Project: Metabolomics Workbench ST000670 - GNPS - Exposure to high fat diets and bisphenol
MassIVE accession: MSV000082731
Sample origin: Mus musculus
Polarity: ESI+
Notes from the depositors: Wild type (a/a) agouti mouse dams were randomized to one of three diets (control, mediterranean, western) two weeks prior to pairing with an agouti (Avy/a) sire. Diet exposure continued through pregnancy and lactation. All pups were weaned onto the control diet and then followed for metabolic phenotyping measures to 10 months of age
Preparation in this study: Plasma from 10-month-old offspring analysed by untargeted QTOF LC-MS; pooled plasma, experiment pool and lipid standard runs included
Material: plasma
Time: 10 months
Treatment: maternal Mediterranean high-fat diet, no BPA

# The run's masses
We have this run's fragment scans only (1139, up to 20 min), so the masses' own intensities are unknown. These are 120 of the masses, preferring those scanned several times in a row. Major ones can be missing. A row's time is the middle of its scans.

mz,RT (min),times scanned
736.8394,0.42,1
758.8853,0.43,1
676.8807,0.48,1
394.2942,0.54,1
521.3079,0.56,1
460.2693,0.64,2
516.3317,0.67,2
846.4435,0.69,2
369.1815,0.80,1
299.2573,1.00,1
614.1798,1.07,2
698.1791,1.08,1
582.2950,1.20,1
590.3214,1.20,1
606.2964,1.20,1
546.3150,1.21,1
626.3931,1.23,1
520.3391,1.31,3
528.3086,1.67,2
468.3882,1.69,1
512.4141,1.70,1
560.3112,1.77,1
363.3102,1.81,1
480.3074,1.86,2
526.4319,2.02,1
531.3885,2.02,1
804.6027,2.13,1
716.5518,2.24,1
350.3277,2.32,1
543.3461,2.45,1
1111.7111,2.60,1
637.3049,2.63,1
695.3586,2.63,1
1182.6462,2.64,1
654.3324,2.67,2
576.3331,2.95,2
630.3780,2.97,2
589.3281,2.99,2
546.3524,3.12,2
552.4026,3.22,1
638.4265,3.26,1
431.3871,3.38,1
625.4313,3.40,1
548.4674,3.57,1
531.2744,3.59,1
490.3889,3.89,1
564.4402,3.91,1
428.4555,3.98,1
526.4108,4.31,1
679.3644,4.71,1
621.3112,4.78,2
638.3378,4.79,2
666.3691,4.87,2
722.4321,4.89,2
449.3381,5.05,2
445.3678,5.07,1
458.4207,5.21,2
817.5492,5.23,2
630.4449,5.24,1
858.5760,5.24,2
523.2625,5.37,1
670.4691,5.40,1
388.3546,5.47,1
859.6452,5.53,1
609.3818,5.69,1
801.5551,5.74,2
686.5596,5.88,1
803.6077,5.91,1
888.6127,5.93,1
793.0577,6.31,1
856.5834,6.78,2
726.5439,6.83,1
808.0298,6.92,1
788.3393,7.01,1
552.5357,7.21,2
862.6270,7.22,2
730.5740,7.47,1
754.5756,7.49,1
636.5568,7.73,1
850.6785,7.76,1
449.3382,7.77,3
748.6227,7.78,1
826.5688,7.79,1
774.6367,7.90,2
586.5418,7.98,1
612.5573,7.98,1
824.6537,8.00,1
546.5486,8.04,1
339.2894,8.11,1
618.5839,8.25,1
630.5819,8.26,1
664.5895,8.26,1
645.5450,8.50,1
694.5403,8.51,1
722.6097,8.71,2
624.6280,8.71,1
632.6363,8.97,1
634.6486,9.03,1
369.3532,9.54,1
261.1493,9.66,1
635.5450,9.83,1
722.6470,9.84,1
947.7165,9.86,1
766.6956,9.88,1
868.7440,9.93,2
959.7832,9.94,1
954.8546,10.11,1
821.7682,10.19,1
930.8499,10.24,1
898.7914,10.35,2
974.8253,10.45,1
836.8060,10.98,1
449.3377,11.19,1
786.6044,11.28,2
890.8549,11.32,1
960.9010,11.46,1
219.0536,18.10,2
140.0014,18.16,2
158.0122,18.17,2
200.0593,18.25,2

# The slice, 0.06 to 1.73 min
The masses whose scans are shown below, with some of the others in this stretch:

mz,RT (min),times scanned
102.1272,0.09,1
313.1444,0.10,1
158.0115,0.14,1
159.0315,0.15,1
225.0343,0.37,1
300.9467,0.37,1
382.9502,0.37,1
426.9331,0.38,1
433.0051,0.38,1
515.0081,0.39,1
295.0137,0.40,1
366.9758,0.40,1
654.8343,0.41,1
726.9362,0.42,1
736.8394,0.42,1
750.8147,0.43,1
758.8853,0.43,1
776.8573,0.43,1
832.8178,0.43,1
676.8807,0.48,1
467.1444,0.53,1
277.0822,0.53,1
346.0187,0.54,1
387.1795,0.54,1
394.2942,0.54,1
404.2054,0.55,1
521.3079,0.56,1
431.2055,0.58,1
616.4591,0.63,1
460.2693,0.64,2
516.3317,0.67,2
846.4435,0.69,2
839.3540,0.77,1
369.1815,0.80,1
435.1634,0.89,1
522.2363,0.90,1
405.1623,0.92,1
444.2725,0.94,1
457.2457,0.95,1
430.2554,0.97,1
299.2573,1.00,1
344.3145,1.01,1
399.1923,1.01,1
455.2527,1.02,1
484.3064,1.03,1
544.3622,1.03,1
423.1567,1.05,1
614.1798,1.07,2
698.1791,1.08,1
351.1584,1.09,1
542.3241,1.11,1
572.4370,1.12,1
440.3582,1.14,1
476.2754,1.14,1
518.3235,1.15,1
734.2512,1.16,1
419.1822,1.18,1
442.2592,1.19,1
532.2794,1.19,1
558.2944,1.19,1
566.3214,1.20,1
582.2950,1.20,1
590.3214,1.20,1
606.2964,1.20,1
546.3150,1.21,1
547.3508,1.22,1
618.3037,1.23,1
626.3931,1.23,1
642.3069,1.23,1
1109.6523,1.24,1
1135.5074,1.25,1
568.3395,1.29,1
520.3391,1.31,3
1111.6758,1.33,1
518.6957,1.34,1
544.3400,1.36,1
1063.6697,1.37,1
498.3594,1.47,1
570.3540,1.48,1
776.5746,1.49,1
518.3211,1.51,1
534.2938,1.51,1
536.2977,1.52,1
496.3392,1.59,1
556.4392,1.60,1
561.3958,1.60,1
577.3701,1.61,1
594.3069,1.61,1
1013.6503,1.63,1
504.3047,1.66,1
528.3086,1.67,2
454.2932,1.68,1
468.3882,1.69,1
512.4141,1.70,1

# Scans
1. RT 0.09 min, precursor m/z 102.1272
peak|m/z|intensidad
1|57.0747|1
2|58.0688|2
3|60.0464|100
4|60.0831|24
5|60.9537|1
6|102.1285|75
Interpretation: Best ion formula, uncertain: C6H16N+.

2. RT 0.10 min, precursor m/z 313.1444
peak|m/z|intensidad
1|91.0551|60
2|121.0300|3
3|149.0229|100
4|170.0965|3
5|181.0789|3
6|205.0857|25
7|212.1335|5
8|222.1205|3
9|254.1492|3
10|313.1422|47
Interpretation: [M+H]+ of C19H20O4; probably Benzyl butyl phthalate, CCCCOC(=O)c1ccccc1C(=O)OCc1ccccc1 or a near isomer. Estimated probability 0.80. Likely class: Benzene and substituted derivatives.
Structure candidates for C19H20O4 [M+H]+, most likely first:
  Benzyl butyl phthalate, CCCCOC(=O)c1ccccc1C(=O)OCc1ccccc1, p=44%
  none of these, p=56%
Peak assignments:
  313.1422 = C19H21O4+ precursor
  205.0857 = C12H13O3+
  149.0229 = C8H5O3+
  91.0551 = C7H7+

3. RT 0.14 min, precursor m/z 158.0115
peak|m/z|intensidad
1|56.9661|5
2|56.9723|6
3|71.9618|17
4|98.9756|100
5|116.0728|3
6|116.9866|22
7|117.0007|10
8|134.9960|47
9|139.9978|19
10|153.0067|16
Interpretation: Likely inorganic or metal-containing ion. Estimated probability 0.80.

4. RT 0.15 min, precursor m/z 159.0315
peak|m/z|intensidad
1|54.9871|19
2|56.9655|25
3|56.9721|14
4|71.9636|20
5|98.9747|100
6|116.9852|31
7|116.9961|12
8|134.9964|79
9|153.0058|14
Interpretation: Likely inorganic or metal-containing ion. Estimated probability 0.80.

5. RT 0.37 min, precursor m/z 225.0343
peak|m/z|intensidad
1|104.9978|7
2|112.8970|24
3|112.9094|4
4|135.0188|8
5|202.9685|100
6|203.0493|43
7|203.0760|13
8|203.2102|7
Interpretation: Likely inorganic or metal-containing ion. Estimated probability 0.80.

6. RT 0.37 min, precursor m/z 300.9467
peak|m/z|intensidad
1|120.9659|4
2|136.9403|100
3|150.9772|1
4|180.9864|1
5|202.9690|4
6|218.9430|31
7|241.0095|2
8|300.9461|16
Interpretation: Likely inorganic or metal-containing ion. Estimated probability 0.80.

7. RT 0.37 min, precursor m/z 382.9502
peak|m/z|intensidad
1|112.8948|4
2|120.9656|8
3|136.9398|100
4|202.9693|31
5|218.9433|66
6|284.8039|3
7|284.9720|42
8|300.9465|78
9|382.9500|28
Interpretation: Likely inorganic or metal-containing ion. Estimated probability 0.80.

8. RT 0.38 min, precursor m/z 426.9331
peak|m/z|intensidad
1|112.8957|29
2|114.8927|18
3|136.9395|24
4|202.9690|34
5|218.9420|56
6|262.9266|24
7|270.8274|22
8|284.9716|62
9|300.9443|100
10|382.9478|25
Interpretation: Likely inorganic or metal-containing ion. Estimated probability 0.80.

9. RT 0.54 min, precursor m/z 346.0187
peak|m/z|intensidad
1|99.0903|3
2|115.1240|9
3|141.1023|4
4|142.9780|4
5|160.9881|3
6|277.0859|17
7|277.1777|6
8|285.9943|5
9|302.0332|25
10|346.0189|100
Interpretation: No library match. No formula scored well. Fragments with one fitting formula: 115.1240 C6H15N2+, 99.0903 C5H11N2+.

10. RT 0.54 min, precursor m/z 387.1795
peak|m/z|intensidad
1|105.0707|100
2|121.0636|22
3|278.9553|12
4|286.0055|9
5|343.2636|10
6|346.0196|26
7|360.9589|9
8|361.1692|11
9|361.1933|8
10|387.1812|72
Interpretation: [M+H]+ of C22H26O6; best candidate, uncertain: Cc1ccc(C2OC3COC(c4ccc(C)cc4)OC3C(C(O)CO)O2)cc1. A better scan would help confirm this. Estimated probability 0.56.
Structure candidates for C22H26O6 [M+H]+, most likely first:
  Cc1ccc(C2OC3COC(c4ccc(C)cc4)OC3C(C(O)CO)O2)cc1, p=56%
  Cc1ccc(COC2OC3COC(c4ccc(C)cc4)OC3C(O)C2O)cc1, p=4%
  none of these, p=40%
Peak assignments:
  387.1812 = C22H27O6+ precursor
  361.1692 = C20H25O6+ loss of C2H2
  121.0636 = C8H9O+
  105.0707 = C8H9+

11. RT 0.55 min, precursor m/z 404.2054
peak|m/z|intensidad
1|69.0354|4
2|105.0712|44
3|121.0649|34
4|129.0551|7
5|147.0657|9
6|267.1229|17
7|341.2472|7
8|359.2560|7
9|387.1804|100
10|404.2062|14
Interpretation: Comes out with scan 10, and together they fit one molecule, C22H26O6, as [M+H]+ there and [M+NH4]+ here. The ion is then C22H30NO6+.
Structure candidates for C22H26O6 [M+NH4]+, most likely first:
  Cc1ccc(C2OC3COC(c4ccc(C)cc4)OC3C(C(O)CO)O2)cc1, p=47%
  Cc1cccc(C2OC3COC(c4cccc(C)c4)OC3C(C(O)CO)O2)c1, p=6%
  Cc1ccccc1C1OC2COC(c3ccccc3C)OC2C(C(O)CO)O1, p=5%
  Cc1ccc(C2OCC(C3OC(c4ccc(C)cc4)OC3C(O)CO)O2)cc1, p=4%
  none of these, p=38%
Peak assignments:
  404.2062 = C22H30NO6+ precursor
  387.1804 = C22H27O6+ loss of NH3
  267.1229 = C14H19O5+
  147.0657 = C6H11O4+
  129.0551 = C6H9O3+
  121.0649 = C8H9O+
  105.0712 = C8H9+

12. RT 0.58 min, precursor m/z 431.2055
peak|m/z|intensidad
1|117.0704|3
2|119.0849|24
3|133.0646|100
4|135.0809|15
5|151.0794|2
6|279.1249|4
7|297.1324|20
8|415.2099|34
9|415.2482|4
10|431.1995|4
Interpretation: Ion C24H31O7+, likely [M+H]+ of C24H30O7; structure open. Estimated probability 0.95.
Peak assignments:
  297.1324 = C15H21O6+
  135.0809 = C9H11O+
  133.0646 = C9H9O+
  119.0849 = C9H11+

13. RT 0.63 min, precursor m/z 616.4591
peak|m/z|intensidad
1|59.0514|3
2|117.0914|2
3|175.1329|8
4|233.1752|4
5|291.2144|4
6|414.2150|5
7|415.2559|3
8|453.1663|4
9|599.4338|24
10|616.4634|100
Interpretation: [M+NH4]+ of C30H62O11; best candidate, uncertain: PPG (10), CC(O)COC(C)COC(C)COC(C)COC(C)COC(C)COC(C)COC(C)COC(C)COC(C)CO. Estimated probability 0.63. Likely class: Organooxygen compounds.
Structure candidates for C30H62O11 [M+NH4]+, most likely first:
  PPG (10), CC(O)COC(C)COC(C)COC(C)COC(C)COC(C)COC(C)COC(C)COC(C)COC(C)CO, p=63%
  CC(O)COC(C)COC(C)COC(C)COC(C)COCC(C)OCC(C)OCC(C)OCC(C)OCC(C)O, p=11%
  none of these, p=26%
Peak assignments:
  616.4634 = C30H66NO11+ precursor
  599.4338 = C30H63O11+ loss of NH3
  415.2559 = C18H39O10+
  233.1752 = C12H25O4+
  175.1329 = C9H19O3+
  117.0914 = C6H13O2+

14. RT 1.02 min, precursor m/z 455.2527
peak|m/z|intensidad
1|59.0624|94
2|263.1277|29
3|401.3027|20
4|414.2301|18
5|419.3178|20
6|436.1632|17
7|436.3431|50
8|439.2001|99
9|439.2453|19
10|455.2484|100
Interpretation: Best ion formula, uncertain: C26H35N2O5+. This ion alone may not settle the call.

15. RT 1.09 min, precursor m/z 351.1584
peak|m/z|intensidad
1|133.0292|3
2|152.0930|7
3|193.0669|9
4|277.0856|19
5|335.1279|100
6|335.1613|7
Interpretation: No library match. No formula scored well.

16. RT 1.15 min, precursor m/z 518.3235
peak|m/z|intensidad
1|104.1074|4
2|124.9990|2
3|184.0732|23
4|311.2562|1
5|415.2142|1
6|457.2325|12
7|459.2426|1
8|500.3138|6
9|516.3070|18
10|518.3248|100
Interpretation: LPC 18:3, C26H48NO7P, [M+H]+; lysophosphatidylcholine by its class-specific fragments. Double-bond position and branching are not determined.
Peak assignments:
  518.3248 = C26H49NO7P+ precursor
  500.3138 = C26H47NO6P+ loss of H2O
  311.2562 = C19H35O3+
  184.0732 = C5H15NO4P+
  124.9990 = C2H6O4P+
  104.1074 = C5H14NO+

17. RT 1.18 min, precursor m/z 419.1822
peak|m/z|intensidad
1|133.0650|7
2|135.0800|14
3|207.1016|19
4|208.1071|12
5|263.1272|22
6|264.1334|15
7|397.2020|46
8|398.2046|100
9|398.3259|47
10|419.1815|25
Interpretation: Best ion formula, uncertain: C24H28NaO5+. This ion alone may not settle the call. Some main peaks are unassigned, so the spectrum may be mixed.

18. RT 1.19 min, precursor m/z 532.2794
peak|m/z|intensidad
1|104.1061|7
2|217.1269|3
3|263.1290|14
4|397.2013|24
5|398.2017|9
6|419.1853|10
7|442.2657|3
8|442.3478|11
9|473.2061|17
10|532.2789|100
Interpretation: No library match. No formula scored well. Losses from the precursor: C3H9N to 473.2061. Fragments with one fitting formula: 104.1061 C5H14NO+.

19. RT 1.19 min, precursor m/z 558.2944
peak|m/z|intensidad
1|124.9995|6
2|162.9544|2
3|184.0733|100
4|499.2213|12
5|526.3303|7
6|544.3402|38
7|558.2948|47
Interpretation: Tentatively the lipid LPC 18:2 (C26H50NO7P, [M+K]+). Estimated probability 0.60.
Peak assignments:
  558.2948 = C26H50KNO7P+ precursor
  499.2213 = C23H41KO7P+ loss of C3H9N

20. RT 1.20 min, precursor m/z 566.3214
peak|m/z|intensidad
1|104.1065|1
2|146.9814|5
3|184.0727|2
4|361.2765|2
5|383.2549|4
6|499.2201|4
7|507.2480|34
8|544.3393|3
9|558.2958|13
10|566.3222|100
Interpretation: Ion C28H50NNaO7P+, likely [M+Na]+ of C28H50NO7P; structure open. Estimated probability 0.98. Likely class: Glycerophospholipids.
Peak assignments:
  566.3222 = C28H50NNaO7P+ precursor
  507.2480 = C25H41NaO7P+ loss of C3H9N
  361.2765 = C23H37O3+
  146.9814 = C2H5NaO4P+

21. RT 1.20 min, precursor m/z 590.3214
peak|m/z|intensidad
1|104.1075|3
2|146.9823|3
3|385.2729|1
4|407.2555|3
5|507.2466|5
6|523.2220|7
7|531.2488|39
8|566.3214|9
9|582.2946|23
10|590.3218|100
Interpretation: Tentatively the lipid LPC 22:6 (C30H50NO7P, [M+Na]+). Estimated probability 0.59.
Peak assignments:
  590.3218 = C30H50NNaO7P+ precursor
  531.2488 = C27H41NaO7P+ loss of C3H9N
  146.9823 = C2H5NaO4P+
  104.1075 = C5H14NO+

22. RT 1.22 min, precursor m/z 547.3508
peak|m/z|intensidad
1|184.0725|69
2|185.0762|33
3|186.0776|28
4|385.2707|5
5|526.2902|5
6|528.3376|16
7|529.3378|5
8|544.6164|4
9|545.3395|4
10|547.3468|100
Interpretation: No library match. Candidate ion formulas, none certain: C27H52N2O7P+ 0.32.

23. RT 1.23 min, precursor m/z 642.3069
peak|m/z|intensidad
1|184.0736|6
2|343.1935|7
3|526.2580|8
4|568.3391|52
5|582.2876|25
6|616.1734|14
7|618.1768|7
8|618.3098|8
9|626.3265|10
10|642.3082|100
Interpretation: Best ion formula, uncertain: C38H44NO8+. This ion alone may not settle the call.

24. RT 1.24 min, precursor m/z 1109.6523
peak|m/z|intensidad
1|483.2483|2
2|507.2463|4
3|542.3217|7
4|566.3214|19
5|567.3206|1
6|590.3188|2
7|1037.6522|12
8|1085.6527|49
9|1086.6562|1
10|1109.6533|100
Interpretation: Comes out with scan 20, and the two masses fit one molecule, C28H50NO7P, as [M+Na]+ there and [2M+Na]+ here. The ion is then C56H100N2NaO14P2+.

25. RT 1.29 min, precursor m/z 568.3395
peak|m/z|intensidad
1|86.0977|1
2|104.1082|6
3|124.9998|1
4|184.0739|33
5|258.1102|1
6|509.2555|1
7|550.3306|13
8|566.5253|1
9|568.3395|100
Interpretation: [M+H]+ of LPC 22:6, C30H50NO7P (rule-based lipid annotation).
Peak assignments:
  568.3395 = C30H51NO7P+ precursor
  550.3306 = C30H49NO6P+ loss of H2O
  184.0739 = C5H15NO4P+
  124.9998 = C2H6O4P+
  104.1082 = C5H14NO+

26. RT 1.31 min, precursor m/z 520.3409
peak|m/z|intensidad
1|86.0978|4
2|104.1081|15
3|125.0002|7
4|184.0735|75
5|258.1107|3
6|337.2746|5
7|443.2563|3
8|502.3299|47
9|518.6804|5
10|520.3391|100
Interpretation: [M+H]+ of LPC 18:2, C26H50NO7P (rule-based lipid annotation).
Peak assignments:
  520.3391 = C26H51NO7P+ precursor
  502.3299 = C26H49NO6P+ loss of H2O
  337.2746 = C21H37O3+
  184.0735 = C5H15NO4P+
  125.0002 = C2H6O4P+
  104.1081 = C5H14NO+
  86.0978 = C5H12N+

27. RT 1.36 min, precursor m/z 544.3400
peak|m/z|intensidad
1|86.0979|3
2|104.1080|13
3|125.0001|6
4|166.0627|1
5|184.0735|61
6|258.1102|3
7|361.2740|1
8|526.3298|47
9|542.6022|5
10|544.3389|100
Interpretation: Fragments are those of a lysophosphatidylcholine. Mass fits LPC 20:4, C28H50NO7P, as [M+H]+.
Peak assignments:
  544.3389 = C28H51NO7P+ precursor
  526.3298 = C28H49NO6P+ loss of H2O
  258.1102 = C8H21NO6P+
  184.0735 = C5H15NO4P+
  125.0001 = C2H6O4P+
  104.1080 = C5H14NO+
  86.0979 = C5H12N+

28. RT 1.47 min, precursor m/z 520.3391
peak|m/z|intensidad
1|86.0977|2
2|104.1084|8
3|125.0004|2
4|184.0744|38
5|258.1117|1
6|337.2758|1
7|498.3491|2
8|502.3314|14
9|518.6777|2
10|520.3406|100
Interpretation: [M+H]+ of LPC 18:2, C26H50NO7P (rule-based lipid annotation).
Peak assignments:
  520.3406 = C26H51NO7P+ precursor
  502.3314 = C26H49NO6P+ loss of H2O
  125.0004 = C2H6O4P+
  104.1084 = C5H14NO+
  86.0977 = C5H12N+

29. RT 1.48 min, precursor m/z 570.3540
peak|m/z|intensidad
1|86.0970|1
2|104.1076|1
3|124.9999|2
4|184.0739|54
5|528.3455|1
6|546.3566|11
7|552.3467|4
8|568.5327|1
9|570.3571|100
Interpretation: Ion C30H53NO7P+, likely [M+H]+ of C30H52NO7P; structure open. Estimated probability 0.82. Likely class: Glycerophospholipids.
Peak assignments:
  570.3571 = C30H53NO7P+ precursor
  552.3467 = C30H51NO6P+ loss of H2O
  184.0739 = C5H15NO4P+

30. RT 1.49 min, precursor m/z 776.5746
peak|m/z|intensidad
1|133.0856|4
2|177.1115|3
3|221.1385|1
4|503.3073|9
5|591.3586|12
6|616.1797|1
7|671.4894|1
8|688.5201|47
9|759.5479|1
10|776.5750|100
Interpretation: Best ion formula, uncertain: C38H82NO14+. This spectrum alone may not be enough to confirm it. Estimated probability 0.55.
Structure candidates for C38H78O14 [M+NH4]+, most likely first:
  CCCCCCCCCCCCOCCOCCOCCOCCOCCOCCOCCOCCOCCOCCOCCOCCOCCO, p=20%
  none of these, p=80%
Peak assignments:
  776.5750 = C38H82NO14+ precursor
  591.3586 = C26H55O14+
  503.3073 = C22H47O12+
  177.1115 = C8H17O4+
  133.0856 = C6H13O3+

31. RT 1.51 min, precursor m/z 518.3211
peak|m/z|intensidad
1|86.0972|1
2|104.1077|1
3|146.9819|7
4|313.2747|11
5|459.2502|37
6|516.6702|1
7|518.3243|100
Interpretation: Tentatively the lipid LPC 16:0 (C24H50NO7P, [M+Na]+). Estimated probability 0.63.
Peak assignments:
  518.3243 = C24H50NNaO7P+ precursor
  459.2502 = C21H41NaO7P+ loss of C3H9N
  313.2747 = C19H37O3+
  146.9819 = C2H5NaO4P+

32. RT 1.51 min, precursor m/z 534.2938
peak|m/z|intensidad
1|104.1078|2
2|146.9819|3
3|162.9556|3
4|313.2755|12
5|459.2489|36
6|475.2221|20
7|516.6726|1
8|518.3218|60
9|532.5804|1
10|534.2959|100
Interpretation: Elutes with scan 31, and together they fit one molecule, C24H50NO7P, as [M+Na]+ there and [M+K]+ here. The ion is then C24H50KNO7P+.
Peak assignments:
  534.2959 = C24H50KNO7P+ precursor
  475.2221 = C21H41KO7P+ loss of C3H9N
  313.2755 = C19H37O3+
  162.9556 = C2H5KO4P+

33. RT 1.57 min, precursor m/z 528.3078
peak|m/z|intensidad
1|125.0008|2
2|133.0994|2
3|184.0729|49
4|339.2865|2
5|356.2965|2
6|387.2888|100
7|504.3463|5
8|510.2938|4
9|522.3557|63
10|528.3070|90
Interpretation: Best ion formula, uncertain: C27H47NO7P+. Estimated probability 0.76. Likely class: Glycerophospholipids.
Peak assignments:
  528.3070 = C27H47NO7P+ precursor
  510.2938 = C27H45NO6P+ loss of H2O
  387.2888 = C25H39O3+
  184.0729 = C5H15NO4P+

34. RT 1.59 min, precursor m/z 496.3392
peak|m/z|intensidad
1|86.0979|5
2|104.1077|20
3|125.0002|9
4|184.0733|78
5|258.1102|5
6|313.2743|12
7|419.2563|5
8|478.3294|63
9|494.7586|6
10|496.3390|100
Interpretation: [M+H]+ of LPC 16:0, C24H50NO7P (rule-based lipid annotation).
Peak assignments:
  496.3390 = C24H51NO7P+ precursor
  478.3294 = C24H49NO6P+ loss of H2O
  419.2563 = C21H40O6P+
  313.2743 = C19H37O3+
  258.1102 = C8H21NO6P+
  184.0733 = C5H15NO4P+
  125.0002 = C2H6O4P+
  104.1077 = C5H14NO+
  86.0979 = C5H12N+

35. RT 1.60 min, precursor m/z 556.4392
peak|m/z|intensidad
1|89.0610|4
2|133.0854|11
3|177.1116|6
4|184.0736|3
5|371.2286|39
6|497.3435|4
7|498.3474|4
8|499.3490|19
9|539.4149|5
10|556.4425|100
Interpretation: [M+NH4]+ of C28H58O9; a weak lead is Octaethylene glycol monododecyl ether, CCCCCCCCCCCCOCCOCCOCCOCCOCCOCCOCCOCCO or something close to it. Estimated probability 0.57. Likely class: Organooxygen compounds.
Peak assignments:
  556.4425 = C28H62NO9+ precursor
  539.4149 = C28H59O9+ loss of NH3
  371.2286 = C16H35O9+
  177.1116 = C8H17O4+
  133.0854 = C6H13O3+
  89.0610 = C4H9O2+

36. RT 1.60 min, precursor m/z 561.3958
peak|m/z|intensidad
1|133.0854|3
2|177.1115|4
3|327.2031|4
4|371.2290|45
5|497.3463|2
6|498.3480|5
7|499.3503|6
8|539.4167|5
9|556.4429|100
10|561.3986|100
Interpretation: Appears at about the same time as scan 35, and the two masses fit one molecule, C28H58O9, as [M+NH4]+ there and [M+Na]+ here. So this ion is probably C28H58NaO9+.

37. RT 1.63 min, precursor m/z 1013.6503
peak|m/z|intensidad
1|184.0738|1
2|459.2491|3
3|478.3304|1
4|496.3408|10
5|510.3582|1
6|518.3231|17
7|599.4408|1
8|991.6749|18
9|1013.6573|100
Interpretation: Elutes with scan 34, and together they fit one molecule, C24H50NO7P, as [M+H]+ there and [2M+Na]+ here. That would make the ion C48H100N2NaO14P2+.

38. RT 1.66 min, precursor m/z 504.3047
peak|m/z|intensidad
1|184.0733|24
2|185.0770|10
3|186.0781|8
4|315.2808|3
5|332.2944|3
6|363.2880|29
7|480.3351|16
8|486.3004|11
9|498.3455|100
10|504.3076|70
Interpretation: Best ion formula, uncertain: C25H47NO7P+.

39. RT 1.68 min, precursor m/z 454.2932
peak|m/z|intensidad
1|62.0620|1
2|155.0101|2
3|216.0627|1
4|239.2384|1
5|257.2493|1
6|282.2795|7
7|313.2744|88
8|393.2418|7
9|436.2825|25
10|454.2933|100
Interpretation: lysophosphatidylethanolamine; LPE 16:0; C21H44NO7P; [M+H]+. Branching and the place of the chain on the backbone are not determined.
Peak assignments:
  454.2933 = C21H45NO7P+ precursor
  436.2825 = C21H43NO6P+ loss of H2O
  393.2418 = C19H38O6P+ loss of C2H7NO
  313.2744 = C19H37O3+
  282.2795 = C18H36NO+

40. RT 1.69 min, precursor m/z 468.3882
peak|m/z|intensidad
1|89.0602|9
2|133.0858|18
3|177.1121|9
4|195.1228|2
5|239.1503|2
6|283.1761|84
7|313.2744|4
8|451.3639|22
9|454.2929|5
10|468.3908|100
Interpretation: Ion C24H54NO7+, likely [M+NH4]+ of C24H50O7; structure open. Estimated probability 0.91. Likely class: Organooxygen compounds. A better scan would help confirm this.
Structure candidates for C24H50O7 [M+NH4]+, most likely first:
  Hexaethylene glycol monododecyl ether, CCCCCCCCCCCCOCCOCCOCCOCCOCCOCCO, p=41%
  CCCCCCCCCCC(C)OCCOCCOCCOCCOCCOCCO (in silico), p=4%
  CCCCCCCC(CCCC)OCCOCCOCCOCCOCCOCCO, p=3%
  none of these, p=52%
Peak assignments:
  468.3908 = C24H54NO7+ precursor
  451.3639 = C24H51O7+ loss of NH3
  283.1761 = C12H27O7+

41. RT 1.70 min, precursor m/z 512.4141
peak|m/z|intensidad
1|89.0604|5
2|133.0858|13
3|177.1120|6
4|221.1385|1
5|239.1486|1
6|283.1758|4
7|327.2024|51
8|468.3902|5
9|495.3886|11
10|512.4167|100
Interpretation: Ion C26H58NO8+, likely [M+NH4]+ of C26H54O8; structure open. Estimated probability 0.97. Likely class: Organooxygen compounds.
Structure candidates for C26H54O8 [M+NH4]+, most likely first:
  Dodecylheptaglycol, CCCCCCCCCCCCOCCOCCOCCOCCOCCOCCOCCO, p=18%
  CCCCCCCCCCC(C)OCCOCCOCCOCCOCCOCCOCCO (in silico), p=7%
  CCCCCCCC(CCCC)OCCOCCOCCOCCOCCOCCOCCO, p=6%
  none of these, p=69%
Peak assignments:
  512.4167 = C26H58NO8+ precursor
  495.3886 = C26H55O8+ loss of NH3
  327.2024 = C14H31O8+
  283.1758 = C12H27O7+
  177.1120 = C8H17O4+
  133.0858 = C6H13O3+
  89.0604 = C4H9O2+

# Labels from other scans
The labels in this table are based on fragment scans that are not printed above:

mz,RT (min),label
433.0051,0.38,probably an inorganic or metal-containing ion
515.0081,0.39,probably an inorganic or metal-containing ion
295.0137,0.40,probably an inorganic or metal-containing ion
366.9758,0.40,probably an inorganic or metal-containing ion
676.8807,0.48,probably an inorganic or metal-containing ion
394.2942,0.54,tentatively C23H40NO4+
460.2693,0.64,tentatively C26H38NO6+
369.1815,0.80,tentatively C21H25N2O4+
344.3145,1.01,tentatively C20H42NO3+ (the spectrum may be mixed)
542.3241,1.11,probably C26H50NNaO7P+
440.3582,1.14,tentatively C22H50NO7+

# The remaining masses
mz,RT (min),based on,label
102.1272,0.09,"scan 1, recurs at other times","tentatively C6H16N+ (perhaps background, or a peak's tail)"
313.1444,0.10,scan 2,"likely Benzyl butyl phthalate or an isomer, C19H20O4 [M+H]+, usually a lab contaminant"
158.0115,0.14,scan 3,probably an inorganic or metal-containing ion
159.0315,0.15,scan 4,probably an inorganic or metal-containing ion
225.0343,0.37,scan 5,probably an inorganic or metal-containing ion
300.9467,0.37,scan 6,probably an inorganic or metal-containing ion
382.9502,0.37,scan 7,probably an inorganic or metal-containing ion
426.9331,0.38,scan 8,probably an inorganic or metal-containing ion
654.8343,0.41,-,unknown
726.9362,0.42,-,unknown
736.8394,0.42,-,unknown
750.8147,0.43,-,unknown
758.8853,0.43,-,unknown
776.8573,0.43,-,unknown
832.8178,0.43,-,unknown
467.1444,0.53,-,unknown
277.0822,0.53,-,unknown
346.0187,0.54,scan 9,unknown
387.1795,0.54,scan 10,"tentatively Cc1ccc(C2OC3COC(c4ccc(C)cc4)OC3C(C(O)CO)O2)cc1, C22H26O6 [M+H]+"
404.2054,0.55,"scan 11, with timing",probably [M+NH4]+ of the molecule that gives 387.1795 (C22H26O6)
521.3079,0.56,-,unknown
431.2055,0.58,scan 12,probably C24H30O7 [M+H]+
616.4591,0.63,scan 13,"tentatively PPG (10), C30H62O11 [M+NH4]+, usually a lab contaminant"
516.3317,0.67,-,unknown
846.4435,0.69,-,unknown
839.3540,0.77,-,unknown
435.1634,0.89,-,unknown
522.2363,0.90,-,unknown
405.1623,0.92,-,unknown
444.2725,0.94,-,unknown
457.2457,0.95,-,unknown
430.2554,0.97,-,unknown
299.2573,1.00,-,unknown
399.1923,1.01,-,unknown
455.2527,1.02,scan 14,tentatively C26H35N2O5+
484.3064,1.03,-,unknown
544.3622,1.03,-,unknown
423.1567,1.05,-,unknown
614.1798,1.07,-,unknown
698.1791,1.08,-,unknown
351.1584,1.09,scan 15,unknown
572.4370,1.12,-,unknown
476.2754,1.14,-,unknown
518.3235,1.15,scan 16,"LPC 18:3, C26H48NO7P [M+H]+"
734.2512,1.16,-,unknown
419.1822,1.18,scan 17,tentatively C24H28NaO5+ (the spectrum may be mixed)
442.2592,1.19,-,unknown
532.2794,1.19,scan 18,unknown
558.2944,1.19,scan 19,"tentatively LPC 18:2, C26H50NO7P [M+K]+"
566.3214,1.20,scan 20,probably C28H50NO7P [M+Na]+
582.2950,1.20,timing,probably [M+K]+ of the molecule that gives 566.3214 (C28H50NO7P)
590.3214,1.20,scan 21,"tentatively LPC 22:6, C30H50NO7P [M+Na]+"
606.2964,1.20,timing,probably [M+K]+ of the molecule that gives 590.3214 (tentatively LPC 22:6)
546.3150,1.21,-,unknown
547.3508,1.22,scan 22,unknown
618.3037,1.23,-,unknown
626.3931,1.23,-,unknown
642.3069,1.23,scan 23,tentatively C38H44NO8+
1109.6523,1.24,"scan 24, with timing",probably [2M+Na]+ of the molecule that gives 566.3214 (C28H50NO7P)
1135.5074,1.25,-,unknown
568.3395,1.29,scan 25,"LPC 22:6, C30H50NO7P [M+H]+"
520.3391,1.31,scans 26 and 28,"LPC 18:2, C26H50NO7P [M+H]+"
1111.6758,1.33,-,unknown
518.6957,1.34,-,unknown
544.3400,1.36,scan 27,"LPC 20:4, C28H50NO7P [M+H]+"
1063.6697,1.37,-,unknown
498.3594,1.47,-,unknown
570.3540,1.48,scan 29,probably C30H52NO7P [M+H]+
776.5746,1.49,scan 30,tentatively C38H82NO14+
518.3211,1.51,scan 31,"tentatively LPC 16:0, C24H50NO7P [M+Na]+"
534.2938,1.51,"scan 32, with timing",probably [M+K]+ of the molecule that gives 496.3392 (LPC 16:0)
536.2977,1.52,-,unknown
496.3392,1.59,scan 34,"LPC 16:0, C24H50NO7P [M+H]+"
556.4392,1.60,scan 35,"tentatively Octaethylene glycol monododecyl ether or an isomer, C28H58O9 [M+NH4]+, usually a lab contaminant"
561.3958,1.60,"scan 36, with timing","probably [M+Na]+ of the molecule that gives 556.4392 (tentatively Octaethylene glycol monododecyl ether or an isomer), usually a lab contaminant"
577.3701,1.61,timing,"probably [M+K]+ of the molecule that gives 556.4392 (tentatively Octaethylene glycol monododecyl ether or an isomer), usually a lab contaminant"
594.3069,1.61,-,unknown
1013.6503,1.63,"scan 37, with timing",probably [2M+Na]+ of the molecule that gives 496.3392 (LPC 16:0)
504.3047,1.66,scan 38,tentatively C25H47NO7P+
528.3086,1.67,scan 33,tentatively C27H47NO7P+
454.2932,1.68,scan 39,"LPE 16:0, C21H44NO7P [M+H]+"
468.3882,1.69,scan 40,"probably C24H50O7 [M+NH4]+, in a PEG-type series, so probably a contaminant"
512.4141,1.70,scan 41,"probably C26H54O8 [M+NH4]+, in a PEG-type series, so probably a contaminant"

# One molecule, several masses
- At 0.54 min, 2 masses probably come from one molecule, tentatively Cc1ccc(C2OC3COC(c4ccc(C)cc4)OC3C(C(O)CO)O2)cc1 (C22H26O6): 387.1795 [M+H]+ and 404.2054 [M+NH4]+.
- At 1.20 min, 3 masses probably come from one molecule, C28H50NO7P: 566.3214 [M+Na]+, 582.2950 [M+K]+ and 1109.6523 [2M+Na]+.
- At 1.20 min, 2 masses probably come from one molecule, tentatively LPC 22:6 (C30H50NO7P): 590.3214 [M+Na]+ and 606.2964 [M+K]+.
- At 1.59 min, 3 masses probably come from one molecule, LPC 16:0 (C24H50NO7P): 496.3392 [M+H]+, 534.2938 [M+K]+ and 1013.6503 [2M+Na]+.
- At 1.60 min, 3 masses probably come from one molecule, tentatively Octaethylene glycol monododecyl ether or an isomer (C28H58O9), usually a lab contaminant: 556.4392 [M+NH4]+, 561.3958 [M+Na]+ and 577.3701 [M+K]+.